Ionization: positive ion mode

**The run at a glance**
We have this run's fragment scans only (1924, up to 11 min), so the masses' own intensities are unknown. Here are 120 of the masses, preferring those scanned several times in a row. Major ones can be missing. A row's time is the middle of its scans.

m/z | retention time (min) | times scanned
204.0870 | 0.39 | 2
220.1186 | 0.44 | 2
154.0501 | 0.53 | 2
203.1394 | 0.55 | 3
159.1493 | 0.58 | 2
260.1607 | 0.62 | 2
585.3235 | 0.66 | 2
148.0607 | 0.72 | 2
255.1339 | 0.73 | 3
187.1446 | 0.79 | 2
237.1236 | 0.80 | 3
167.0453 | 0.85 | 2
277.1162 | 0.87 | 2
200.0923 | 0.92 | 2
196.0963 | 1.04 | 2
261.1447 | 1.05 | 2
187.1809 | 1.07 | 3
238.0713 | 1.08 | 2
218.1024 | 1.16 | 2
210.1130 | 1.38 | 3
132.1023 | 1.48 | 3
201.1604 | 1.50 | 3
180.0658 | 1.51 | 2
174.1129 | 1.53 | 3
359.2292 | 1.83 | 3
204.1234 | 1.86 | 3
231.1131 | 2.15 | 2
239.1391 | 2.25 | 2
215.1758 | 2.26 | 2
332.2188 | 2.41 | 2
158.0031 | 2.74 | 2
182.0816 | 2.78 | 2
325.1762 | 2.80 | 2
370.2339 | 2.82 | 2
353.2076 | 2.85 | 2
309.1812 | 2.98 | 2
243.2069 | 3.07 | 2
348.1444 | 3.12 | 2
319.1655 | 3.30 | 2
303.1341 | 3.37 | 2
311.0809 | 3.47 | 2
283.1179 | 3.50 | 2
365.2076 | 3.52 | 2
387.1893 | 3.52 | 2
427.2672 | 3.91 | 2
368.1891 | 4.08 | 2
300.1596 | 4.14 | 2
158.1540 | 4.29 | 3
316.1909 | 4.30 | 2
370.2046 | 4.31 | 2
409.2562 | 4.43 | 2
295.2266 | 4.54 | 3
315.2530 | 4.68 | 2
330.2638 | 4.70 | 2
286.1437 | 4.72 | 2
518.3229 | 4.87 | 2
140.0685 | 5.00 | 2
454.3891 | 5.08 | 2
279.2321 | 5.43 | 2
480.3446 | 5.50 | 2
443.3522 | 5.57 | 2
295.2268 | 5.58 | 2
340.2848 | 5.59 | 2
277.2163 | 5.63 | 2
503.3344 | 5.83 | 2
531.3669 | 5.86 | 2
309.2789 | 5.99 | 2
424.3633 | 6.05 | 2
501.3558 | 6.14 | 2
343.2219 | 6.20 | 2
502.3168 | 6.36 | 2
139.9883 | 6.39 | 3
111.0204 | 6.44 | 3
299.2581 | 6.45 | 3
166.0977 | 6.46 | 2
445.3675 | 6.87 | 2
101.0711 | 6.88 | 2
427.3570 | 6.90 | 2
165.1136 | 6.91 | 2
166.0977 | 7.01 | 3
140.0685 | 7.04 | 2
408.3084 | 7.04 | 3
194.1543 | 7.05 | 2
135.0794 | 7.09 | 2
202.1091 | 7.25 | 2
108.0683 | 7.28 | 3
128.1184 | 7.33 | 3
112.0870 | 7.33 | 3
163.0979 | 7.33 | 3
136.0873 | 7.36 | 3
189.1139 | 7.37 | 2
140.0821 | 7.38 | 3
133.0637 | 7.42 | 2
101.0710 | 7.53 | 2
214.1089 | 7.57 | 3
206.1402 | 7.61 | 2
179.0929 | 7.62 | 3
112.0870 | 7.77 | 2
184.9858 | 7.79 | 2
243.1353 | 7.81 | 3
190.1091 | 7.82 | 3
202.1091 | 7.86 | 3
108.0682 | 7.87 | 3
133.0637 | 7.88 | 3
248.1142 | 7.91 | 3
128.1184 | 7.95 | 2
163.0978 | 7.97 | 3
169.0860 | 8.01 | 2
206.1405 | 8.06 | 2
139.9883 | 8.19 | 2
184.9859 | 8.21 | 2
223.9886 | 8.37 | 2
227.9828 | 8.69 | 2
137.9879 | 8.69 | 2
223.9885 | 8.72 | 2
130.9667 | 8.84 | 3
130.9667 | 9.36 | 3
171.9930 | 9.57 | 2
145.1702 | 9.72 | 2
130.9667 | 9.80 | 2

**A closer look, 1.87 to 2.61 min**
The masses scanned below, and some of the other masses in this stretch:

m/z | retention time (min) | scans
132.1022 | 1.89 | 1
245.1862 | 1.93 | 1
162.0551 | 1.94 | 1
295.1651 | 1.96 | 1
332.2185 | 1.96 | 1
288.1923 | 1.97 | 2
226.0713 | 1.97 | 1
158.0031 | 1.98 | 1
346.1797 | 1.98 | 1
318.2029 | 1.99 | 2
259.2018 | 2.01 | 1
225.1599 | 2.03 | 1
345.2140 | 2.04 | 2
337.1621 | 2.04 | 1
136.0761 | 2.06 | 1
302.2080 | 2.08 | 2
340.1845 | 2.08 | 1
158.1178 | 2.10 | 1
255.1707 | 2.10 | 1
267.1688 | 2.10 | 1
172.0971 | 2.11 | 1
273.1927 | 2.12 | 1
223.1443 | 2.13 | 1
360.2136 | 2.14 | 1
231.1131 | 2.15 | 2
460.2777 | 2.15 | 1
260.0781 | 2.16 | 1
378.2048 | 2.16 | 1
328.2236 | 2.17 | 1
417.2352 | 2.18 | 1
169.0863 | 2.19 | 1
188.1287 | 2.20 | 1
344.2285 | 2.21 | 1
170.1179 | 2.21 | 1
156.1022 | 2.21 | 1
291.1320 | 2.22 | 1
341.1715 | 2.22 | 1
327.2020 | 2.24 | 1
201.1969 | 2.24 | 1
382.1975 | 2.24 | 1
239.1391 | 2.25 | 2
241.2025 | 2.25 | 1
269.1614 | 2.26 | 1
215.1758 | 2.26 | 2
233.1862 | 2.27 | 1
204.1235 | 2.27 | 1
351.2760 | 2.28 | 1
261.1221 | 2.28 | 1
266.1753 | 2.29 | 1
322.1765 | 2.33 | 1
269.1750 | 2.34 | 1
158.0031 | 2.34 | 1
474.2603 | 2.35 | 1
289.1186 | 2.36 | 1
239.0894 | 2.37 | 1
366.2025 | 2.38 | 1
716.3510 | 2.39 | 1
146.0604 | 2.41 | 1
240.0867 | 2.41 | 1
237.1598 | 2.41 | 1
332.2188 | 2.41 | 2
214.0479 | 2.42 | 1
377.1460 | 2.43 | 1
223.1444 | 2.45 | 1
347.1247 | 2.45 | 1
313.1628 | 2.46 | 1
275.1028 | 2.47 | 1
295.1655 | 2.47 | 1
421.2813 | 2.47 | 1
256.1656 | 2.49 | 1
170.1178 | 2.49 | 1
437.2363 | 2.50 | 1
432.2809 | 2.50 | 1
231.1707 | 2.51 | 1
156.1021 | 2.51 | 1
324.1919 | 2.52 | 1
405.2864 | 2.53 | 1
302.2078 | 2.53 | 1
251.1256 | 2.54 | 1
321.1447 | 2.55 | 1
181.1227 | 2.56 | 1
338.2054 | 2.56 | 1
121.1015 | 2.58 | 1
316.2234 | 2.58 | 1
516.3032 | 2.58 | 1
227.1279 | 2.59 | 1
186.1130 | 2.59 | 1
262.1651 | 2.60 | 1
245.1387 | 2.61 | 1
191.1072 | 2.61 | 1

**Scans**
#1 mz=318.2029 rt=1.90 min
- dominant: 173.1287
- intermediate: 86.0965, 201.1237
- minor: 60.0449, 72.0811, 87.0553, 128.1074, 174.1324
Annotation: Ion C14H28N3O5+, likely [M+H]+ of C14H27N3O5; structure open. Class: Carboxylic acids and derivatives.
Peak formulas, by exact mass:
- 201.1237 = C9H17N2O3+
- 173.1287 = C8H17N2O2+
- 128.1074 = C7H14NO+
- 87.0553 = C3H7N2O+
- 86.0965 = C5H12N+
- 72.0811 = C4H10N+
- 60.0449 = C2H6NO+
Ranked candidates for C14H27N3O5 [M+H]+:
- 0.35 Ser-Ile-Val, CCC(C)C(NC(=O)C(N)CO)C(=O)NC(C(=O)O)C(C)C
- 0.11 Ser-Leu-Val, CC(C)CC(NC(=O)C(N)CO)C(=O)NC(C(=O)O)C(C)C
- 0.54 something else

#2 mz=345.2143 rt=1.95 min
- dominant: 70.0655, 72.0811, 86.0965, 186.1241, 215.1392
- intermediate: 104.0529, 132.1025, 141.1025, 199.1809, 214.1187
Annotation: Ion C15H29N4O5+, likely [M+H]+ of C15H28N4O5; structure open.
Peak formulas, by exact mass:
- 215.1392 = C10H19N2O3+
- 214.1187 = C9H16N3O3+
- 199.1809 = C11H23N2O+
- 186.1241 = C8H16N3O2+
- 141.1025 = C7H13N2O+
- 132.1025 = C6H14NO2+
- 86.0965 = C5H12N+
- 72.0811 = C4H10N+
- 70.0655 = C4H8N+

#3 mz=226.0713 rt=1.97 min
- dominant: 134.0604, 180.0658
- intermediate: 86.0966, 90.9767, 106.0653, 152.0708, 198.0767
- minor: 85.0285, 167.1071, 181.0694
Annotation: Ion C10H12NO5+, likely [M+H]+ of C10H11NO5; structure open. Class: Carboxylic acids and derivatives.
Peak formulas, by exact mass:
- 198.0767 = C9H12NO4+
- 180.0658 = C9H10NO3+
- 152.0708 = C8H10NO2+
- 134.0604 = C8H8NO+
- 106.0653 = C7H8N+
- 85.0285 = C4H5O2+
Ranked candidates for C10H11NO5 [M+H]+:
- 0.31 2-(2-formylpyrrol-1-yl)pentanedioic acid, O=Cc1cccn1C(CCC(=O)O)C(=O)O
- 0.69 something else

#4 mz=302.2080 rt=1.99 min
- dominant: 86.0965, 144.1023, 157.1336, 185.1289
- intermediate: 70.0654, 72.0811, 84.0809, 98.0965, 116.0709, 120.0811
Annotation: Ion C14H28N3O4+, likely [M+H]+ of C14H27N3O4; structure open.
Peak formulas, by exact mass:
- 185.1289 = C9H17N2O2+
- 157.1336 = C8H17N2O+
- 144.1023 = C7H14NO2+
- 120.0811 = C8H10N+
- 116.0709 = C5H10NO2+
- 98.0965 = C6H12N+
- 86.0965 = C5H12N+
- 84.0809 = C5H10N+
- 72.0811 = C4H10N+
- 70.0654 = C4H8N+
Ranked candidates for C14H27N3O4 [M+H]+:
- 0.10 Ala-Ile-Val, CCC(C)C(NC(=O)C(C)N)C(=O)NC(C(=O)O)C(C)C
- 0.05 Ala-Leu-Val, CC(C)CC(NC(=O)C(C)N)C(=O)NC(C(=O)O)C(C)C
- 0.85 something else

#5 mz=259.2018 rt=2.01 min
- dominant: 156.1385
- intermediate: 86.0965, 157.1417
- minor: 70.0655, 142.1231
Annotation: Best ion formula, uncertain: C13H27N2O3+.
Peak formulas, by exact mass:
- 156.1385 = C9H18NO+
- 142.1231 = C8H16NO+
- 86.0965 = C5H12N+
- 70.0655 = C4H8N+
Ranked candidates for C13H26N2O3 [M+H]+:
- 0.51 2-[3-(hexanoylamino)propyl-dimethylazaniumyl]acetate, CCCCCC(=O)NCCC[N+](C)(C)CC(=O)[O-]
- 0.49 something else

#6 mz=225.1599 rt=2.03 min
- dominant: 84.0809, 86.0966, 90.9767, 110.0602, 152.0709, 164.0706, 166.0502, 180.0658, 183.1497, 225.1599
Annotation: Best ion formula, uncertain: C12H21N2O2+.

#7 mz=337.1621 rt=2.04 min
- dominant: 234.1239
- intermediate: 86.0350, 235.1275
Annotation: Best ion formula, uncertain: C14H21N6O4+. Another ion of the same compound would help confirm this.
Peak formulas, by exact mass:
- 234.1239 = C12H16N3O2+

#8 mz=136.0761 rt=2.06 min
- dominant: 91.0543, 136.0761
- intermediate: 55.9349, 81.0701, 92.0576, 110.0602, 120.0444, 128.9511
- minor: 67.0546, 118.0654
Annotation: Ion formula C8H10NO+; adduct and structure open.
Peak formulas, by exact mass:
- 136.0761 = C8H10NO+ precursor
- 120.0444 = C7H6NO+
- 118.0654 = C8H8N+
- 110.0602 = C6H8NO+
- 91.0543 = C7H7+
- 81.0701 = C6H9+
- 67.0546 = C5H7+

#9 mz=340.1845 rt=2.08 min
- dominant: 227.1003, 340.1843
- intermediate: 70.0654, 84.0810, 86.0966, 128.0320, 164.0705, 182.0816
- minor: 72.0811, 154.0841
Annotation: Ion C14H27N3NaO5+, likely [M+Na]+ of C14H27N3O5; structure open.
Peak formulas, by exact mass:
- 340.1843 = C14H27N3NaO5+ precursor
- 227.1003 = C8H16N2NaO4+
- 182.0816 = C9H12NO3+
- 164.0705 = C9H10NO2+
- 154.0841 = C6H13NNaO2+
- 128.0320 = C3H7NNaO3+
- 86.0966 = C5H12N+
- 84.0810 = C5H10N+
- 72.0811 = C4H10N+
- 70.0654 = C4H8N+

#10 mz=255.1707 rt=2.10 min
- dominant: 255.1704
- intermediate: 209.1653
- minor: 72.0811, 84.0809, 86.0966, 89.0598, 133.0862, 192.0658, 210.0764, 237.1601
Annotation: Best ion formula, uncertain: C13H23N2O3+.
Peak formulas, by exact mass:
- 255.1704 = C13H23N2O3+ precursor
- 237.1601 = C13H21N2O2+
- 209.1653 = C12H21N2O+
- 86.0966 = C5H12N+
- 84.0809 = C5H10N+
- 72.0811 = C4H10N+

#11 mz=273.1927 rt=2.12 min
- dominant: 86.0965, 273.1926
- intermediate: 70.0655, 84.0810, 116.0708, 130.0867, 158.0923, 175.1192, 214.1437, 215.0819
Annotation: Best ion formula, uncertain: C12H25N4O3+.
Peak formulas, by exact mass:
- 273.1926 = C12H25N4O3+ precursor
- 214.1437 = C11H20NO3+
- 175.1192 = C6H15N4O2+
- 158.0923 = C6H12N3O2+
- 130.0867 = C6H12NO2+
- 116.0708 = C5H10NO2+
- 86.0965 = C5H12N+
- 84.0810 = C5H10N+
- 70.0655 = C4H8N+

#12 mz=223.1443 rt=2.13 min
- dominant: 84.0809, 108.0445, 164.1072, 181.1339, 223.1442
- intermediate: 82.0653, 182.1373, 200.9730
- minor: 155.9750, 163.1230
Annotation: Ion formula C12H19N2O2+; adduct and structure open.
Peak formulas, by exact mass:
- 223.1442 = C12H19N2O2+ precursor
- 181.1339 = C10H17N2O+
- 164.1072 = C10H14NO+
- 163.1230 = C10H15N2+
- 108.0445 = C6H6NO+
- 84.0809 = C5H10N+
- 82.0653 = C5H8N+

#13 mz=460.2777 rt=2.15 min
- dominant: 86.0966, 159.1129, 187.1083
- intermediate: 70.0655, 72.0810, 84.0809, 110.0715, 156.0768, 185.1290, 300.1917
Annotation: Ion C20H38N5O7+, likely [M+H]+ of C20H37N5O7; structure open. Class: Carboxylic acids and derivatives.
Peak formulas, by exact mass:
- 300.1917 = C14H26N3O4+
- 187.1083 = C8H15N2O3+
- 185.1290 = C9H17N2O2+
- 159.1129 = C7H15N2O2+
- 156.0768 = C6H10N3O2+
- 110.0715 = C5H8N3+
- 86.0966 = C5H12N+
- 84.0809 = C5H10N+
- 72.0810 = C4H10N+
- 70.0655 = C4H8N+
Ranked candidates for C20H37N5O7 [M+H]+:
- 0.11 CCC(C)C(NC(=O)C(NC(=O)C(N)CO)C(C)C)C(=O)NC(C)C(=O)NC(C)C(=O)O (in silico)
- 0.89 something else

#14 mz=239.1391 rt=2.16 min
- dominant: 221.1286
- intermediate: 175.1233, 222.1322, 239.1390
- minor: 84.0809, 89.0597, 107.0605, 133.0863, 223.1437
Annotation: Ion C12H19N2O3+, likely [M+H]+ of C12H18N2O3; structure open.
Peak formulas, by exact mass:
- 239.1390 = C12H19N2O3+ precursor
- 221.1286 = C12H17N2O2+
- 175.1233 = C11H15N2+
- 107.0605 = C6H7N2+
- 84.0809 = C5H10N+

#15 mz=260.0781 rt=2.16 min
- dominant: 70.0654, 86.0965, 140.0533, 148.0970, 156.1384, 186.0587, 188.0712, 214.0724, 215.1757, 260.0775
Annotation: Precursor loses CH2O2 to 214.0724. Small ions: 148.0970 C6H14NO3+, 86.0965 C5H12N+, 70.0654 C4H8N+. Often a marker: 86.0965 (leucine or isoleucine immonium), 70.0654 (proline immonium); isomers are possible. Ranked ion formulas (unconfirmed): C11H18NO2S2+ 0.46.

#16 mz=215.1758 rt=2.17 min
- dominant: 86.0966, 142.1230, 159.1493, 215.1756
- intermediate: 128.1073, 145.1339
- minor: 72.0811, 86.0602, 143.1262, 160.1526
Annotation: Ion formula C11H23N2O2+; adduct and structure open. Class: Carboxylic acids and derivatives.
Peak formulas, by exact mass:
- 215.1756 = C11H23N2O2+ precursor
- 159.1493 = C8H19N2O+
- 145.1339 = C7H17N2O+
- 142.1230 = C8H16NO+
- 128.1073 = C7H14NO+
- 86.0966 = C5H12N+
- 86.0602 = C4H8NO+
- 72.0811 = C4H10N+

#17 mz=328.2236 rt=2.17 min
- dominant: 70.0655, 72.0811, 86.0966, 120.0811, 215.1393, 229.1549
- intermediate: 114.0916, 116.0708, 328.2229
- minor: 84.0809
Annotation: Ion formula C16H30N3O4+; adduct and structure open.
Peak formulas, by exact mass:
- 328.2229 = C16H30N3O4+ precursor
- 229.1549 = C11H21N2O3+
- 215.1393 = C10H19N2O3+
- 120.0811 = C8H10N+
- 116.0708 = C5H10NO2+
- 114.0916 = C6H12NO+
- 86.0966 = C5H12N+
- 84.0809 = C5H10N+
- 72.0811 = C4H10N+
- 70.0655 = C4H8N+

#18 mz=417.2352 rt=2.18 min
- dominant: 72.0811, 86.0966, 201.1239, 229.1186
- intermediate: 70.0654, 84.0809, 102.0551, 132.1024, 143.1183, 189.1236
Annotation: Ion C18H33N4O7+, likely [M+H]+ of C18H32N4O7; structure open.
Peak formulas, by exact mass:
- 229.1186 = C10H17N2O4+
- 201.1239 = C9H17N2O3+
- 189.1236 = C8H17N2O3+
- 143.1183 = C7H15N2O+
- 132.1024 = C6H14NO2+
- 102.0551 = C4H8NO2+
- 86.0966 = C5H12N+
- 84.0809 = C5H10N+
- 72.0811 = C4H10N+
- 70.0654 = C4H8N+

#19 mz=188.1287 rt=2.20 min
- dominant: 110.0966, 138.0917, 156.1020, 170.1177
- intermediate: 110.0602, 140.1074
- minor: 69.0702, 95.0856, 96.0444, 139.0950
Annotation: Ion formula C9H18NO3+; adduct and structure open.
Peak formulas, by exact mass:
- 170.1177 = C9H16NO2+
- 156.1020 = C8H14NO2+
- 140.1074 = C8H14NO+
- 138.0917 = C8H12NO+
- 110.0966 = C7H12N+
- 110.0602 = C6H8NO+
- 96.0444 = C5H6NO+
- 95.0856 = C7H11+
- 69.0702 = C5H9+

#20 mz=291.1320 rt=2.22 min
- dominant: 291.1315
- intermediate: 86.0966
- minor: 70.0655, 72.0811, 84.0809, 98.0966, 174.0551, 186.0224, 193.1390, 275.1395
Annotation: Best ion formula, uncertain: C13H20N2NaO4+. Another ion of the same compound would help confirm this.
Peak formulas, by exact mass:
- 291.1315 = C13H20N2NaO4+ precursor
- 174.0551 = C10H8NO2+
- 98.0966 = C6H12N+
- 86.0966 = C5H12N+
- 84.0809 = C5H10N+
- 72.0811 = C4H10N+
- 70.0655 = C4H8N+

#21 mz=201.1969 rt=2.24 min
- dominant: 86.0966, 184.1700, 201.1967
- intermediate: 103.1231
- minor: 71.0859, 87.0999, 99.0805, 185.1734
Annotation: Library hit: CCCCCC(=O)NCCCCCN; C11H24N2O; [M+H]+.
Peak formulas, by exact mass:
- 201.1967 = C11H25N2O+ precursor
- 184.1700 = C11H22NO+
- 103.1231 = C5H15N2+ (piece *NCCCCCN)
- 99.0805 = C6H11O+ (piece *C(=O)CCCCC)
- 86.0966 = C5H12N+ (piece *CCCCCN)
- 71.0859 = C5H11+ (piece *CCCCC)

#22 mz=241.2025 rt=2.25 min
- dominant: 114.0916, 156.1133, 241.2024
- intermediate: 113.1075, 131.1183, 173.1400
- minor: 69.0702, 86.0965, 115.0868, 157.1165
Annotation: Ion C12H25N4O+, likely [M+H]+ of C12H24N4O; structure open. Class: Carboxylic acids and derivatives.
Peak formulas, by exact mass:
- 241.2024 = C12H25N4O+ precursor
- 173.1400 = C7H17N4O+
- 156.1133 = C7H14N3O+
- 131.1183 = C6H15N2O+
- 115.0868 = C5H11N2O+
- 114.0916 = C6H12NO+
- 113.1075 = C6H13N2+
- 86.0965 = C5H12N+
- 69.0702 = C5H9+
Ranked candidates for C12H24N4O [M+H]+:
- 0.29 CC(=O)NCCCCNC(N)=NCC=C(C)C
- 0.24 CC(=O)NCCCCN(CC=C(C)C)C(=N)N
- 0.47 something else

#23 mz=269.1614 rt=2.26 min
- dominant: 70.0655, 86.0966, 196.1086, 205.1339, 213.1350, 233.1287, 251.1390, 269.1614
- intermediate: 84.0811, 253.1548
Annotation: Small ions: 86.0966 C5H12N+, 84.0811 C5H10N+, 70.0655 C4H8N+. Often a marker: 86.0966 (leucine or isoleucine immonium), 84.0811 (lysine or pipecolate immonium), 70.0655 (proline immonium); isomers are possible.

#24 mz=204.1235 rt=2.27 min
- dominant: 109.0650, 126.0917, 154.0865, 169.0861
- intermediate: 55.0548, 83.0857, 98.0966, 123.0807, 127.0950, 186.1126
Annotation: Ion formula C9H18NO4+; adduct and structure open.
Peak formulas, by exact mass:
- 186.1126 = C9H16NO3+
- 169.0861 = C9H13O3+
- 154.0865 = C8H12NO2+
- 126.0917 = C7H12NO+
- 123.0807 = C8H11O+
- 109.0650 = C7H9O+
- 98.0966 = C6H12N+
- 83.0857 = C6H11+
- 55.0548 = C4H7+

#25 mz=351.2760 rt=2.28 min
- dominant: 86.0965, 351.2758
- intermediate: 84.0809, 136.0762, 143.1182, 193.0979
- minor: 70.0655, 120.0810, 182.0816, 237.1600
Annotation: Small ions: 143.1182 C7H15N2O+, 136.0762 C8H10NO+, 120.0810 C8H10N+, 86.0965 C5H12N+, 84.0809 C5H10N+, 70.0655 C4H8N+. Often a marker: 136.0762 (tyrosine immonium), 120.0810 (phenylalanine immonium), 86.0965 (leucine or isoleucine immonium); isomers are possible. Ranked ion formulas (unconfirmed): C19H35N4O2+ 0.23.

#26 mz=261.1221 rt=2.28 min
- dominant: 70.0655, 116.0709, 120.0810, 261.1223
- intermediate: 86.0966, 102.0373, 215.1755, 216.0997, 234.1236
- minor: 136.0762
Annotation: Small ions: 136.0762 C8H10NO+, 120.0810 C8H10N+, 116.0709 C5H10NO2+, 86.0966 C5H12N+, 70.0655 C4H8N+. Often a marker: 120.0810 (phenylalanine immonium), 86.0966 (leucine or isoleucine immonium), 70.0655 (proline immonium); isomers are possible.

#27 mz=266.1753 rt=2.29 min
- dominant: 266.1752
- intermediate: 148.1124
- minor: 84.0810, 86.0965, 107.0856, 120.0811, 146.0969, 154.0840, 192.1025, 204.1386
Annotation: Ion formula C15H24NO3+; adduct and structure open.
Peak formulas, by exact mass:
- 266.1752 = C15H24NO3+ precursor
- 204.1386 = C13H18NO+
- 192.1025 = C11H14NO2+
- 148.1124 = C10H14N+
- 146.0969 = C10H12N+
- 120.0811 = C8H10N+
- 107.0856 = C8H11+
- 86.0965 = C5H12N+
- 84.0810 = C5H10N+

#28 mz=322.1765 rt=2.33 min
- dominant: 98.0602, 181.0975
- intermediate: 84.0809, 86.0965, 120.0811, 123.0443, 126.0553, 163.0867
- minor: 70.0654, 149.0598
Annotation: Ion formula C16H24N3O4+; adduct and structure open.
Peak formulas, by exact mass:
- 181.0975 = C9H13N2O2+
- 163.0867 = C9H11N2O+
- 149.0598 = C9H9O2+
- 126.0553 = C6H8NO2+
- 123.0443 = C7H7O2+
- 120.0811 = C8H10N+
- 98.0602 = C5H8NO+
- 86.0965 = C5H12N+
- 84.0809 = C5H10N+
- 70.0654 = C4H8N+

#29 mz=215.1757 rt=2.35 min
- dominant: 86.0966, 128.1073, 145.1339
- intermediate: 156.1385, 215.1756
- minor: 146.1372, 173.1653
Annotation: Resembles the [M+H]+ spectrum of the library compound (CCC(=O)NCCCCCNC(C)=O, m/z 201.1598); the precursor differs by +CH2. 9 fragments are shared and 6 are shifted. So [M+H]+ of C11H22N2O2. Likely change: one more CH2 (methylated form or homolog). The link is tentative.
Peak formulas, by exact mass:
- 215.1756 = C11H23N2O2+ precursor
- 173.1653 = C9H21N2O+
- 156.1385 = C9H18NO+
- 145.1339 = C7H17N2O+
- 128.1073 = C7H14NO+
- 86.0966 = C5H12N+

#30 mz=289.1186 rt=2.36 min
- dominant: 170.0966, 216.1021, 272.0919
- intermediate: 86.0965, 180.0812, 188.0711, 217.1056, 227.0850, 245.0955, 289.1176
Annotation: Ion C15H17N2O4+, likely [M+H]+ of C15H16N2O4; structure open. Class: Harmala alkaloids.
Peak formulas, by exact mass:
- 289.1176 = C15H17N2O4+ precursor
- 272.0919 = C15H14NO4+
- 216.1021 = C13H14NO2+
- 188.0711 = C11H10NO2+
- 180.0812 = C13H10N+
- 170.0966 = C12H12N+
- 86.0965 = C5H12N+
Ranked candidates for C15H16N2O4 [M+H]+:
- 0.50 O=C(O)CCC1NC(C(=O)O)Cc2c1[nH]c1ccccc21
- 0.05 O=C(O)CCC1(C(=O)O)NCCc2c1[nH]c1ccccc21
- 0.45 something else

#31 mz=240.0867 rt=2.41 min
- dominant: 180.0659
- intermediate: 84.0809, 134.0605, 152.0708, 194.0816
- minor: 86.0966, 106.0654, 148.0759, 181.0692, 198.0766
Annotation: Ion C11H14NO5+, likely [M+H]+ of C11H13NO5; structure open.
Peak formulas, by exact mass:
- 198.0766 = C9H12NO4+
- 194.0816 = C10H12NO3+
- 180.0659 = C9H10NO3+
- 152.0708 = C8H10NO2+
- 148.0759 = C9H10NO+
- 134.0605 = C8H8NO+
- 106.0654 = C7H8N+
- 84.0809 = C5H10N+
Ranked candidates for C11H13NO5 [M+H]+:
- 0.10 3-[5-acetyl-4-(carboxymethyl)-1H-pyrrol-3-yl]propanoic acid, CC(=O)c1[nH]cc(CCC(=O)O)c1CC(=O)O
- 0.90 something else

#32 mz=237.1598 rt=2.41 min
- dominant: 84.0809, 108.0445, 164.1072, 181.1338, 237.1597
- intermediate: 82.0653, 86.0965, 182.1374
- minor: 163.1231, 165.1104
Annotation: Ion C13H21N2O2+, likely [M+H]+ of C13H20N2O2; structure open.
Peak formulas, by exact mass:
- 237.1597 = C13H21N2O2+ precursor
- 181.1338 = C10H17N2O+
- 164.1072 = C10H14NO+
- 163.1231 = C10H15N2+
- 108.0445 = C6H6NO+
- 86.0965 = C5H12N+
- 84.0809 = C5H10N+
- 82.0653 = C5H8N+

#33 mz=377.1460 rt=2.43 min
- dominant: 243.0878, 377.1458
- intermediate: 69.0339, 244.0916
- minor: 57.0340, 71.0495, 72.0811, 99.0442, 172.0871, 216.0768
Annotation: Putatively Riboflavin (C17H20N4O6, [M+H]+): Cc1cc2nc3c(=O)[nH]c(=O)nc-3n(CC(O)C(O)C(O)CO)c2cc1C. Compound class: Organoheterocyclic compounds / Pteridines and derivatives.
Peak formulas, by exact mass:
- 377.1458 = C17H21N4O6+ precursor
- 243.0878 = C12H11N4O2+ (piece *n1c2nc(=O)[nH]c(=O)c-2nc2cc(C)c(C)cc21)
- 216.0768 = C11H10N3O2+
- 172.0871 = C10H10N3+
- 99.0442 = C5H7O2+
- 71.0495 = C4H7O+
- 69.0339 = C4H5O+
- 57.0340 = C3H5O+

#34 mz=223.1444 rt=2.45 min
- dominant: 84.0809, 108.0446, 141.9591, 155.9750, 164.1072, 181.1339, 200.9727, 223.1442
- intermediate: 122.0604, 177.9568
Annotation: Ion formula C12H19N2O2+; adduct and structure open.
Peak formulas, by exact mass:
- 223.1442 = C12H19N2O2+ precursor
- 181.1339 = C10H17N2O+
- 164.1072 = C10H14NO+
- 122.0604 = C7H8NO+
- 108.0446 = C6H6NO+
- 84.0809 = C5H10N+

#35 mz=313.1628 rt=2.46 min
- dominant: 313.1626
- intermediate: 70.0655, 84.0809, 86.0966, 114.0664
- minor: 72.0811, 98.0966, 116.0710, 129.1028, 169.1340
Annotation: Small ions: 169.1340 C9H17N2O+, 129.1028 C6H13N2O+, 116.0710 C5H10NO2+, 114.0664 C4H8N3O+, 98.0966 C6H12N+, 86.0966 C5H12N+, 84.0809 C5H10N+, 72.0811 C4H10N+, 70.0655 C4H8N+. Often a marker: 86.0966 (leucine or isoleucine immonium), 84.0809 (lysine or pipecolate immonium), 70.0655 (proline immonium); isomers are possible.

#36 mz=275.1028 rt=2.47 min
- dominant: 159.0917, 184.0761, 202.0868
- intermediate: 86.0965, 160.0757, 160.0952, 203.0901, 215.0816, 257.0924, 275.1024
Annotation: C14H15N2O4+ fits the precursor's mass; [M+H]+ of C14H14N2O4. Structure not assigned.
Peak formulas, by exact mass:
- 275.1024 = C14H15N2O4+ precursor
- 257.0924 = C14H13N2O3+
- 215.0816 = C12H11N2O2+
- 202.0868 = C12H12NO2+
- 184.0761 = C12H10NO+
- 160.0757 = C10H10NO+
- 159.0917 = C10H11N2+

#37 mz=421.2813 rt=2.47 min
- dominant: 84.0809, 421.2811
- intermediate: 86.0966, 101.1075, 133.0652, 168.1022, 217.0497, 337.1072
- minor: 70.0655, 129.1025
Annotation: Ion C22H37N4O4+, likely [M+H]+ of C22H36N4O4; structure open.
Peak formulas, by exact mass:
- 421.2811 = C22H37N4O4+ precursor
- 217.0497 = C12H9O4+
- 168.1022 = C9H14NO2+
- 133.0652 = C9H9O+
- 129.1025 = C6H13N2O+
- 101.1075 = C5H13N2+
- 86.0966 = C5H12N+
- 84.0809 = C5H10N+
- 70.0655 = C4H8N+

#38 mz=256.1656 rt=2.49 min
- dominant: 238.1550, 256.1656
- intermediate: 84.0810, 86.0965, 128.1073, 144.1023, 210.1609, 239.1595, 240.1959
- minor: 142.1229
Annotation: Ion formula C12H22N3O3+; adduct and structure open.
Peak formulas, by exact mass:
- 256.1656 = C12H22N3O3+ precursor
- 238.1550 = C12H20N3O2+
- 210.1609 = C11H20N3O+
- 144.1023 = C7H14NO2+
- 142.1229 = C8H16NO+
- 128.1073 = C7H14NO+
- 86.0965 = C5H12N+
- 84.0810 = C5H10N+

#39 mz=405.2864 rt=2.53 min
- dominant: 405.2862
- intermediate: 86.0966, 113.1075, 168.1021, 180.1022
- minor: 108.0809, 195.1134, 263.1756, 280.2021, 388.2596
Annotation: Best ion formula, uncertain: C22H37N4O3+.
Peak formulas, by exact mass:
- 405.2862 = C22H37N4O3+ precursor
- 388.2596 = C22H34N3O3+
- 280.2021 = C15H26N3O2+
- 263.1756 = C15H23N2O2+
- 195.1134 = C10H15N2O2+
- 180.1022 = C10H14NO2+
- 168.1021 = C9H14NO2+
- 113.1075 = C6H13N2+
- 108.0809 = C7H10N+
- 86.0966 = C5H12N+

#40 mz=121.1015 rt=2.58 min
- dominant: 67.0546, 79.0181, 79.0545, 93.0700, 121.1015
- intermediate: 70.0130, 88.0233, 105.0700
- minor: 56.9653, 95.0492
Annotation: Ion formula C9H13+; adduct and structure open.
Peak formulas, by exact mass:
- 121.1015 = C9H13+ precursor
- 105.0700 = C8H9+
- 93.0700 = C7H9+
- 79.0545 = C6H7+
- 67.0546 = C5H7+

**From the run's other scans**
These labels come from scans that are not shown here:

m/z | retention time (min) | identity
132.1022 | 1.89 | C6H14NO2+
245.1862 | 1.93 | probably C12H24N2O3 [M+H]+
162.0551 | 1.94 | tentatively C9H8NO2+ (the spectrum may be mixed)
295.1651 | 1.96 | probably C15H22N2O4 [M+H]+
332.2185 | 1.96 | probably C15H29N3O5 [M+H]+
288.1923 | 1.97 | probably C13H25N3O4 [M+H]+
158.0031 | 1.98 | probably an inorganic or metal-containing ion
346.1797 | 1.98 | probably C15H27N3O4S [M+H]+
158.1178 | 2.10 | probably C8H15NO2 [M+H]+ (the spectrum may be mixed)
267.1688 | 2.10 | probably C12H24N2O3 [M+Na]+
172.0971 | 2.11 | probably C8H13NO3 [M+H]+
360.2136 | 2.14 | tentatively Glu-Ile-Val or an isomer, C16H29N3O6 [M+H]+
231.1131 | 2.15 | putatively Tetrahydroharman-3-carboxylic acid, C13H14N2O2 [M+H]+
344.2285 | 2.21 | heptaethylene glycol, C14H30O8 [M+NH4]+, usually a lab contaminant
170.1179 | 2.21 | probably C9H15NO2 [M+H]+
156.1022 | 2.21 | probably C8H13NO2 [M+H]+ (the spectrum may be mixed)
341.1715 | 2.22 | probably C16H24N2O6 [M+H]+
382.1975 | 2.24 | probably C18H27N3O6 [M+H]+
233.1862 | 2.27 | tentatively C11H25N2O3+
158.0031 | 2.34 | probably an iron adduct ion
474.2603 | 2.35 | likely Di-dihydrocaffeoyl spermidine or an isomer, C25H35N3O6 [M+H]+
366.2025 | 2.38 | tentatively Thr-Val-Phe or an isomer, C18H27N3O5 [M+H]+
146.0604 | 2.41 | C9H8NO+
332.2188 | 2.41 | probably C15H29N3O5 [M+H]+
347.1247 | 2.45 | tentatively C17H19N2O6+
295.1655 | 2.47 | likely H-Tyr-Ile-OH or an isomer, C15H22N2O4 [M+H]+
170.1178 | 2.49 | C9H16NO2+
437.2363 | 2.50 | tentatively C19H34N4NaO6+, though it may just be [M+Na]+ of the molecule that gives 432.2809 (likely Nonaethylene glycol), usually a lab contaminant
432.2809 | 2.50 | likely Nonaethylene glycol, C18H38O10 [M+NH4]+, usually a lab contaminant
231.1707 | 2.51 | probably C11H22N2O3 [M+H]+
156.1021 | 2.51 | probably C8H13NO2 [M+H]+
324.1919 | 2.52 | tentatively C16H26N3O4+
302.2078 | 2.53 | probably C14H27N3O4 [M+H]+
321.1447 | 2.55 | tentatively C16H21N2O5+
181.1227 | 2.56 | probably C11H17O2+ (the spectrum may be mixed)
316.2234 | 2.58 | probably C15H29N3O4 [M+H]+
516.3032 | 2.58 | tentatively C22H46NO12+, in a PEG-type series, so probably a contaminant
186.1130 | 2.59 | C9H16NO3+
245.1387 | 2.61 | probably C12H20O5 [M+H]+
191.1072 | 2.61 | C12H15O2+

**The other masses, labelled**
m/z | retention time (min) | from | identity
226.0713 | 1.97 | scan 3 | probably C10H11NO5 [M+H]+
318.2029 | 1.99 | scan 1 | probably C14H27N3O5 [M+H]+
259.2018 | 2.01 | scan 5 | tentatively C13H27N2O3+
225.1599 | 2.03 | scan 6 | tentatively C12H21N2O2+
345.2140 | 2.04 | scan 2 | probably C15H28N4O5 [M+H]+
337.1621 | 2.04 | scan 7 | tentatively C14H21N6O4+
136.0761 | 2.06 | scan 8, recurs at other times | C8H10NO+ (perhaps background, or a peak's tail)
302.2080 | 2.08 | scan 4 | probably C14H27N3O4 [M+H]+
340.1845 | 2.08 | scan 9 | probably C14H27N3O5 [M+Na]+
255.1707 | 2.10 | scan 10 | tentatively C13H23N2O3+
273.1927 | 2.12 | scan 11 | tentatively C12H25N4O3+
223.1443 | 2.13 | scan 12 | C12H19N2O2+
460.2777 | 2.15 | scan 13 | probably C20H37N5O7 [M+H]+
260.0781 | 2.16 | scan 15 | unassigned
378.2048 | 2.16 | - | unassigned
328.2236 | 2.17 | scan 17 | C16H30N3O4+
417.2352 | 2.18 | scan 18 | probably C18H32N4O7 [M+H]+
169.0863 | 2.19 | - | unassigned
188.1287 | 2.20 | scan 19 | C9H18NO3+
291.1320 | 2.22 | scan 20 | tentatively C13H20N2NaO4+
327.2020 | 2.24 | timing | probably [M+H]+ of the molecule that gives 344.2285 (heptaethylene glycol), usually a lab contaminant
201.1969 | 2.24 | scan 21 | putatively CCCCCC(=O)NCCCCCN, C11H24N2O [M+H]+
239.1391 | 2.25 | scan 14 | probably C12H18N2O3 [M+H]+
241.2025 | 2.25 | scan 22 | probably C12H24N4O [M+H]+
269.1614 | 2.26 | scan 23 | unassigned
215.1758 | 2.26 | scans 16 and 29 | probably C11H22N2O2 [M+H]+
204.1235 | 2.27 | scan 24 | C9H18NO4+
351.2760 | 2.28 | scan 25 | unassigned
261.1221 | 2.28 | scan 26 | unassigned
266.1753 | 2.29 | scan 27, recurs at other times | C15H24NO3+ (perhaps background, or a peak's tail)
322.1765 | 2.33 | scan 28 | C16H24N3O4+
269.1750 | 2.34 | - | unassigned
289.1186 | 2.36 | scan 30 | probably C15H16N2O4 [M+H]+
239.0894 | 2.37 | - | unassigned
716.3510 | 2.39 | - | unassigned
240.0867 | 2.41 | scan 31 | probably C11H13NO5 [M+H]+
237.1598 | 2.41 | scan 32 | probably C13H20N2O2 [M+H]+
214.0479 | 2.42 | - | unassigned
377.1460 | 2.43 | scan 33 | putatively Riboflavin, C17H20N4O6 [M+H]+
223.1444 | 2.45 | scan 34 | C12H19N2O2+
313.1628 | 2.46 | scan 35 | unassigned
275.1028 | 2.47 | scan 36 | probably C14H14N2O4 [M+H]+
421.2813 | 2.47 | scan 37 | probably C22H36N4O4 [M+H]+
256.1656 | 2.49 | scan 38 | C12H22N3O3+
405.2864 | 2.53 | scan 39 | tentatively C22H37N4O3+
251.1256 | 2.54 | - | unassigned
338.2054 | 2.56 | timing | probably [M+Na]+ of the molecule that gives 316.2234 (C15H29N3O4)
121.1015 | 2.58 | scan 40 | C9H13+
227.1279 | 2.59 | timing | probably [M+H-H2O]+ of the molecule that gives 245.1387 (C12H20O5)
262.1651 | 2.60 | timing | probably [M+NH4]+ of the molecule that gives 245.1387 (C12H20O5)

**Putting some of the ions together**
- At 2.21 min, 2 masses probably come from one molecule, heptaethylene glycol (C14H30O8), usually a lab contaminant: 344.2285 [M+NH4]+ and 327.2020 [M+H]+.
- At 2.58 min, 2 masses probably come from one molecule, C15H29N3O4: 316.2234 [M+H]+ and 338.2054 [M+Na]+.
- At 2.61 min, 3 masses probably come from one molecule, C12H20O5: 245.1387 [M+H]+, 262.1651 [M+NH4]+ and 227.1279 [M+H-H2O]+.